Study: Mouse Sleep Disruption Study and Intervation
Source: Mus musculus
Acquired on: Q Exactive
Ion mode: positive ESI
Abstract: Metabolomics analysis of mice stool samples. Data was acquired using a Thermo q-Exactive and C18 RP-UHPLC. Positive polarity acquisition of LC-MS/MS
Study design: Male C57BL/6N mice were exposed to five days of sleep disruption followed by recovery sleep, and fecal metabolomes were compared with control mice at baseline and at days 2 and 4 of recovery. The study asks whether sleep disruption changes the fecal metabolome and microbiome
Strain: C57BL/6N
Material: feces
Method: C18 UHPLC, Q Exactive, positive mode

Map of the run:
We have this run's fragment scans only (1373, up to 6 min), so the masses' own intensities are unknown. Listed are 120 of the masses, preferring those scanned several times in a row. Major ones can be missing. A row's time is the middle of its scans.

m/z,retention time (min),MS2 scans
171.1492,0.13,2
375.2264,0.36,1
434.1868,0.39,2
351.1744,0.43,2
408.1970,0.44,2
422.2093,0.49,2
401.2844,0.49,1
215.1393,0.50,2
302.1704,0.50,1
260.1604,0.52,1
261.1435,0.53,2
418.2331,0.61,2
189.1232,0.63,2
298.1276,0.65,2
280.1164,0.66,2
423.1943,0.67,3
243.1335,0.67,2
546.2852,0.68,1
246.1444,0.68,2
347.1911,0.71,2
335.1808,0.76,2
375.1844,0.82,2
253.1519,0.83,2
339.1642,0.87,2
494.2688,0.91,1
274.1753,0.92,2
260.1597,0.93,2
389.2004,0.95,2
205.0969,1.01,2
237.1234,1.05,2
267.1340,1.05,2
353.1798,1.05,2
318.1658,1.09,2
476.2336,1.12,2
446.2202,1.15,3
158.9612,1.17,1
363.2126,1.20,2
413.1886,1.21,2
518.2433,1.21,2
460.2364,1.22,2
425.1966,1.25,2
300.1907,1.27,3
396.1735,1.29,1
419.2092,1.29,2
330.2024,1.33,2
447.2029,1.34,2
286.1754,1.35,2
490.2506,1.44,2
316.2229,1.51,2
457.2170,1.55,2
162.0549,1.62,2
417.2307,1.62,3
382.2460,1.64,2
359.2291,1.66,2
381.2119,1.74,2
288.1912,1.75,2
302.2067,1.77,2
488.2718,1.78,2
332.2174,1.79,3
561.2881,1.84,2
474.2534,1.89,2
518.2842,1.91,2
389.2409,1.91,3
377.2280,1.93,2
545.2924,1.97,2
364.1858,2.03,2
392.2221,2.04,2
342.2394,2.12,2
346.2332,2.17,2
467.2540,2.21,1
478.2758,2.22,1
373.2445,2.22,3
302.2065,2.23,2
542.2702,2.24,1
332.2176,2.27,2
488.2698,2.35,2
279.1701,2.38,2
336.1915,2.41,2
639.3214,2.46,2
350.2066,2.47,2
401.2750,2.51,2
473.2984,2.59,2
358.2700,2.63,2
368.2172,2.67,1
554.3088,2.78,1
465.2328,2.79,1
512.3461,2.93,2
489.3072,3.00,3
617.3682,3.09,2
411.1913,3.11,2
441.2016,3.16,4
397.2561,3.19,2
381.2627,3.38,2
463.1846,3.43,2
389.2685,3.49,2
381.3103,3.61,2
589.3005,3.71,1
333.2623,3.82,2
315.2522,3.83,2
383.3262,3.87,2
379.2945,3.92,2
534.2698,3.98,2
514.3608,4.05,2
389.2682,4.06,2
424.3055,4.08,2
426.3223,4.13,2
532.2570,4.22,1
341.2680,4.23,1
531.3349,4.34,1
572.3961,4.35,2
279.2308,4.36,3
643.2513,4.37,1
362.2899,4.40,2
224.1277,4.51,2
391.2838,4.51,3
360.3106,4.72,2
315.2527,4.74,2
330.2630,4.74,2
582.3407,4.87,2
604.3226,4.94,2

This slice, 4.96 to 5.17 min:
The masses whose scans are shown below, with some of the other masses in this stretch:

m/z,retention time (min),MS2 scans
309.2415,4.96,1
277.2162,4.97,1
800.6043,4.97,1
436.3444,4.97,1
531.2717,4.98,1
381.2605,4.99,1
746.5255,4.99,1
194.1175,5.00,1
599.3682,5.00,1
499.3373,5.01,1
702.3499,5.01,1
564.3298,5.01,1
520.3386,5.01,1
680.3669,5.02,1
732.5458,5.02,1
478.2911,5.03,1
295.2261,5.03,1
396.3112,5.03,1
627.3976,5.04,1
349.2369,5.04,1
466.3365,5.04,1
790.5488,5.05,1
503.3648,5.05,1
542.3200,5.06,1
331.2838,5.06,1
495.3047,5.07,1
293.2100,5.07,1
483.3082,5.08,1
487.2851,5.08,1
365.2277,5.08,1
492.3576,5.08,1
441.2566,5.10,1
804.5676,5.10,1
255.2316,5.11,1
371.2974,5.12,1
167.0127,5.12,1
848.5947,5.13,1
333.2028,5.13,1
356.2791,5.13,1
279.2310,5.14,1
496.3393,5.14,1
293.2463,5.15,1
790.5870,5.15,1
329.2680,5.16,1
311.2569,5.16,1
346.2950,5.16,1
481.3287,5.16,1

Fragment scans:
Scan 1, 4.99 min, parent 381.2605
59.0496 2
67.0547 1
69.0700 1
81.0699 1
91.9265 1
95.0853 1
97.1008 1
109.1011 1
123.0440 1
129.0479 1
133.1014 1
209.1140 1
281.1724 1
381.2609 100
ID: Ion formula probably C22H37O5+. This scan alone may not settle the call.
Candidates for C22H36O5 [M+H]+, with the chance of each:
  CC(=O)OC1C(O)C(C)=C(CCC(C)CC(=O)O)C2(C)CCCC(C)(C)C12 (28%)
  other (72%)

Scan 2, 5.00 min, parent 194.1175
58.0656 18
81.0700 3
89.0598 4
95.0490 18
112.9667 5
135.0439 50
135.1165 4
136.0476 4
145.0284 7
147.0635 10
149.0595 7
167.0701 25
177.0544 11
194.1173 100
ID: Composition C11H16NO2+; not identified further.

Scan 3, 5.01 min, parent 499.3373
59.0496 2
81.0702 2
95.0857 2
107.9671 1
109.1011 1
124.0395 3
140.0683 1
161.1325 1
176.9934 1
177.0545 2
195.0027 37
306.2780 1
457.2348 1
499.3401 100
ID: Ion formula probably C31H47O5+. This scan alone may not settle the call.

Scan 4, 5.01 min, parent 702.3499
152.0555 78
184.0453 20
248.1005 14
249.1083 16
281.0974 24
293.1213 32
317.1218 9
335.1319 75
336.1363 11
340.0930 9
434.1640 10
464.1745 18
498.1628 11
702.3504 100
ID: Likely formula C33H53N5O8S ([M+Na]+, ion C33H53N5NaO8S+).

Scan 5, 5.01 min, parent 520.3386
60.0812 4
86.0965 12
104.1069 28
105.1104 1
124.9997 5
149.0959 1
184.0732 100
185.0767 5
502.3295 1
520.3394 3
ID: Assigned product ions: 184.0732 C5H15NO4P+, 124.9997 C2H6O4P+, 104.1069 C5H14NO+, 86.0965 C5H12N+. [M+H]+ of LPC 18:2, C26H50NO7P (rule-based lipid annotation). Double-bond position and branching are not determined.

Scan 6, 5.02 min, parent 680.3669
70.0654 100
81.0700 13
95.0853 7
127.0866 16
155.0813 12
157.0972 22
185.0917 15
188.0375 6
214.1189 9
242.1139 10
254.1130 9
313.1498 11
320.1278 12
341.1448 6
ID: Elutes with scan 4, and together they fit one molecule, C33H53N5O8S, as [M+Na]+ there and [M+H]+ here. That would make the ion C33H54N5O8S+.

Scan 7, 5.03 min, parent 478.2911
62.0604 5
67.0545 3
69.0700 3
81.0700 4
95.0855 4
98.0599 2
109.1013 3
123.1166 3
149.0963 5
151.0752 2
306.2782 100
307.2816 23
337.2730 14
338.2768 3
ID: Tentatively GP-NAE 18:2, CCCCCC=CCC=CCCCCCCCC(=O)NCCOP(=O)(O)OCC(O)CO or a related isomer (C23H44NO7P, [M+H]+). Likely class: Glycerophospholipids.

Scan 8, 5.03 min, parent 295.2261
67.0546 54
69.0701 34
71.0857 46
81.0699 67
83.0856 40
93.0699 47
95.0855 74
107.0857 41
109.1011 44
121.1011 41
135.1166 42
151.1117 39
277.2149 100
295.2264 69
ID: Assigned ions: 277.2149 C18H29O2+, 95.0855 C7H11+, 81.0699 C6H9+. Composition C18H31O3+; not identified further.

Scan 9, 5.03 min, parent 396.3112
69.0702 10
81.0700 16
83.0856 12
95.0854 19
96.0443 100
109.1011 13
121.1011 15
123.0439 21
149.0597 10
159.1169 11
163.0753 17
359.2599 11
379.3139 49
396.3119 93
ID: Ion formula probably C23H42NO4+.

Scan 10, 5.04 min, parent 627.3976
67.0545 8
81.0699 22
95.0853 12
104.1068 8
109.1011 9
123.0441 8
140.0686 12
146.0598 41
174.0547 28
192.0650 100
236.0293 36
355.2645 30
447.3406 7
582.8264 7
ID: Ranked ion formulas (unconfirmed): C29H60N2O10P+ 0.11. Fragments with one fitting formula: 109.1011 C8H13+, 104.1068 C5H14NO+, 95.0853 C7H11+, 81.0699 C6H9+, 67.0545 C5H7+.

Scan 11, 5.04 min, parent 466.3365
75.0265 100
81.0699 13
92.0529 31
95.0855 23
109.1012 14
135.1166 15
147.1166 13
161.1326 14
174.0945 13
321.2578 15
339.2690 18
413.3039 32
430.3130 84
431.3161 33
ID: Tentatively CSCCNC(=O)CCC(C)C1CCC2C3CCC4CC(O)CCC4(C)C3CC(O)C12C or a related isomer (C27H47NO3S, [M+H]+). Likely class: Steroids and steroid derivatives. This scan alone may not settle the call.
Candidates for C27H47NO3S [M+H]+, with the chance of each:
  CSCCNC(=O)CCC(C)C1CCC2C3CCC4CC(O)CCC4(C)C3CC(O)C12C (35%)
  CSCCNC(=O)CCC(C)C1CCC2C3C(O)CC4CC(O)CCC4(C)C3CCC12C (15%)
  other (50%)

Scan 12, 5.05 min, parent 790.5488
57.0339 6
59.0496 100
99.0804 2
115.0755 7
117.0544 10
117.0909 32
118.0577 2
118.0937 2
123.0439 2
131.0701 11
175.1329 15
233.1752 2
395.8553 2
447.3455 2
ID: Fragments with one fitting formula: 117.0544 C5H9O3+, 115.0755 C6H11O2+, 59.0496 C3H7O+, 57.0339 C3H5O+.

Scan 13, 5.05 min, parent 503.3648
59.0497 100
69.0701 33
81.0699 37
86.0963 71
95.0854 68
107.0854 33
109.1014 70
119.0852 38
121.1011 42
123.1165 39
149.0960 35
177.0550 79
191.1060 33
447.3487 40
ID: Fragments with one fitting formula: 121.1011 C9H13+, 109.1014 C8H13+, 95.0854 C7H11+, 86.0963 C5H12N+, 59.0497 C3H7O+. Possible markers: 86.0963 (leucine or isoleucine immonium).

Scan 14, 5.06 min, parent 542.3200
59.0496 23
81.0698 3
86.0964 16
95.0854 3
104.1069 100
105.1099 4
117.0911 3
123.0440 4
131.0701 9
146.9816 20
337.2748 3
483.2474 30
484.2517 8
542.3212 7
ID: Appears at about the same time as scan 5, and the two masses fit one molecule, C26H50NO7P, as [M+H]+ there and [M+Na]+ here. So this ion is probably C26H50NNaO7P+.

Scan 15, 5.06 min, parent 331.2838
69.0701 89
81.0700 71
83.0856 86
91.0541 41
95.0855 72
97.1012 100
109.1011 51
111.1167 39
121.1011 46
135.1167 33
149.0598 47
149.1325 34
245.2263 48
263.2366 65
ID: Fragment formulas: 263.2366 C18H31O+, 97.1012 C7H13+, 95.0855 C7H11+, 83.0856 C6H11+, 81.0700 C6H9+, 69.0701 C5H9+. Likely formula C19H38O4 ([M+H]+, ion C19H39O4+). Likely class: Fatty Acyls.
Candidates for C19H38O4 [M+H]+, with the chance of each:
  methyl 9,18-dihydroxyoctadecanoate, COC(=O)CCCCCCCC(O)CCCCCCCCCO (18%)
  methyl 10,18-dihydroxyoctadecanoate, COC(=O)CCCCCCCCC(O)CCCCCCCCO (16%)
  methyl 9,10-dihydroxyoctadecanoate, CCCCCCCCC(O)C(O)CCCCCCCC(=O)OC (4%)
  other (62%)

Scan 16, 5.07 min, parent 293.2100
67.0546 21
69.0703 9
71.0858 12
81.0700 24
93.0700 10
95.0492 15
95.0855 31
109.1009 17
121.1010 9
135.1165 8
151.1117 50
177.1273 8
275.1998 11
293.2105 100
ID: Composition C18H29O3+; not identified further. Likely class: Fatty Acyls.

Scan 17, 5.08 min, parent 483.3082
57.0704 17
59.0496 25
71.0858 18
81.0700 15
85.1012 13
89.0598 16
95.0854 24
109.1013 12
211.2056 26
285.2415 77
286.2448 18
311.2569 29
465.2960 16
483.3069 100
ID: Ion formula probably C28H44NaO5+. This scan alone may not settle the call.

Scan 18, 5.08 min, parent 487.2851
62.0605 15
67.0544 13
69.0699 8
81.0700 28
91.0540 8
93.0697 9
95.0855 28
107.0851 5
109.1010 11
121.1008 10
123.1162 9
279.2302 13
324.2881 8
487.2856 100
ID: Fragments with one fitting formula: 109.1010 C8H13+, 95.0855 C7H11+, 81.0700 C6H9+, 67.0544 C5H7+, 62.0605 C2H8NO+.

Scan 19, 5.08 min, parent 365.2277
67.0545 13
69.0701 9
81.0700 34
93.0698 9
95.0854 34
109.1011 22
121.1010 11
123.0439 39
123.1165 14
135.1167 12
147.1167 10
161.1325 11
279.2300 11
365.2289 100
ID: Ion formula probably C19H34NaO5+. Another ion of the same compound would help confirm this.

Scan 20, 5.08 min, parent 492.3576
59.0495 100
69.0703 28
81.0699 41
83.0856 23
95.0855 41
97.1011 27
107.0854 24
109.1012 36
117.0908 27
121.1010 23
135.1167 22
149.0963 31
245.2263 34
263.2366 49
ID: Ranked ion formulas (unconfirmed): C31H46N3O2+ 0.16. Fragments with one fitting formula: 149.0963 C10H13O+, 109.1012 C8H13+, 95.0855 C7H11+, 81.0699 C6H9+, 59.0495 C3H7O+.

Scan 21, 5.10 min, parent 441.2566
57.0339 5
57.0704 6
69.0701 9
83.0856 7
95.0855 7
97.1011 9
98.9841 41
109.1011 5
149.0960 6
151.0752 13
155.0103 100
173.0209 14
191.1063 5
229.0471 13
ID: Peaks explained: 155.0103 C3H8O5P+, 98.9841 H4O4P+. Tentatively the lipid LPG O-14:1 (C20H41O8P, [M+H]+).

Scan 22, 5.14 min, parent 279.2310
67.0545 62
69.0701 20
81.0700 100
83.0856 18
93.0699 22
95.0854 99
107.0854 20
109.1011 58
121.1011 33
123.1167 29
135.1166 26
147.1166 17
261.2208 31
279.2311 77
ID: Fragment formulas: 109.1011 C8H13+, 95.0854 C7H11+, 81.0700 C6H9+, 67.0545 C5H7+. Composition C18H31O2+; not identified further. Likely class: Fatty Acyls.

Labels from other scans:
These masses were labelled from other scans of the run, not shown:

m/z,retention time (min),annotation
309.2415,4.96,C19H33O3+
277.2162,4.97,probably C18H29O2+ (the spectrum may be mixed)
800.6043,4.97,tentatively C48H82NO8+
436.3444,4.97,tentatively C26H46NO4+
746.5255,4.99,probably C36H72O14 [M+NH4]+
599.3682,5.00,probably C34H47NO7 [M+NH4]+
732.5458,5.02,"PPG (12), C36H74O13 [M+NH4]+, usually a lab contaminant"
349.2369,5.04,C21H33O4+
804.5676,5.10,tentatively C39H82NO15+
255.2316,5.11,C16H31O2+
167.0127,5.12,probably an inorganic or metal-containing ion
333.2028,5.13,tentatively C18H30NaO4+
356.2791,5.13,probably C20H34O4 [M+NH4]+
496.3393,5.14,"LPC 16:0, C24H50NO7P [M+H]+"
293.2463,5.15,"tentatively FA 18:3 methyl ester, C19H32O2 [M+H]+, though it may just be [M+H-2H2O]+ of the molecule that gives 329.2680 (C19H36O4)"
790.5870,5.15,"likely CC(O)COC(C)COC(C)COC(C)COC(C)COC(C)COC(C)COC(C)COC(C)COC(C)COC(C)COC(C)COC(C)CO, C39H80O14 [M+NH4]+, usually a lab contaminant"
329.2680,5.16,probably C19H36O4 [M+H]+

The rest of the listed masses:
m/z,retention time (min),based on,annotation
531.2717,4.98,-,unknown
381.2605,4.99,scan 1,tentatively C22H37O5+
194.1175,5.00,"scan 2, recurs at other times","C11H16NO2+ (perhaps background, or a peak's tail)"
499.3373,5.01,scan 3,tentatively C31H47O5+
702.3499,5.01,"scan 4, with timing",probably [M+Na]+ of the molecule that gives 680.3669 (C33H53N5O8S)
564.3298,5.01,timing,probably [M+H-H2O]+ of the molecule that gives 599.3682 (C34H47NO7)
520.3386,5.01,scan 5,"LPC 18:2, C26H50NO7P [M+H]+"
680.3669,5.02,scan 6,probably C33H53N5O8S [M+H]+
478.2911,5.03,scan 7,"tentatively GP-NAE 18:2 or an isomer, C23H44NO7P [M+H]+"
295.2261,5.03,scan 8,C18H31O3+
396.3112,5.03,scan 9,tentatively C23H42NO4+
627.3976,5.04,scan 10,unknown
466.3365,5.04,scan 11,"tentatively CSCCNC(=O)CCC(C)C1CCC2C3CCC4CC(O)CCC4(C)C3CC(O)C12C or an isomer, C27H47NO3S [M+H]+"
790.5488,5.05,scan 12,unknown
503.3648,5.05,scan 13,unknown
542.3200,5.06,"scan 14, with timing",probably [M+Na]+ of the molecule that gives 520.3386 (LPC 18:2)
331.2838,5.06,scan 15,probably C19H38O4 [M+H]+
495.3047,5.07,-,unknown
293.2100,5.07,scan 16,C18H29O3+
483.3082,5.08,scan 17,tentatively C28H44NaO5+
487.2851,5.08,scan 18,unknown
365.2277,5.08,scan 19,tentatively C19H34NaO5+
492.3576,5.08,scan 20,unknown
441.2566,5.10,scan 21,"tentatively LPG O-14:1, C20H41O8P [M+H]+"
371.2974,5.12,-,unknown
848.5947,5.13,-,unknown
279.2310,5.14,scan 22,C18H31O2+
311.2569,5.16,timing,probably [M+H-H2O]+ of the molecule that gives 329.2680 (C19H36O4)
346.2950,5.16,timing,probably [M+NH4]+ of the molecule that gives 329.2680 (C19H36O4)
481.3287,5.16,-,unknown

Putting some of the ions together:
- At 5.00 min, 2 masses probably come from one molecule, C34H47NO7: 599.3682 [M+NH4]+ and 564.3298 [M+H-H2O]+.
- At 5.01 min, 2 masses probably come from one molecule, LPC 18:2 (C26H50NO7P): 520.3386 [M+H]+ and 542.3200 [M+Na]+.
- At 5.02 min, 2 masses probably come from one molecule, C33H53N5O8S: 680.3669 [M+H]+ and 702.3499 [M+Na]+.
- At 5.16 min, 3 masses probably come from one molecule, C19H36O4: 329.2680 [M+H]+, 346.2950 [M+NH4]+ and 311.2569 [M+H-H2O]+.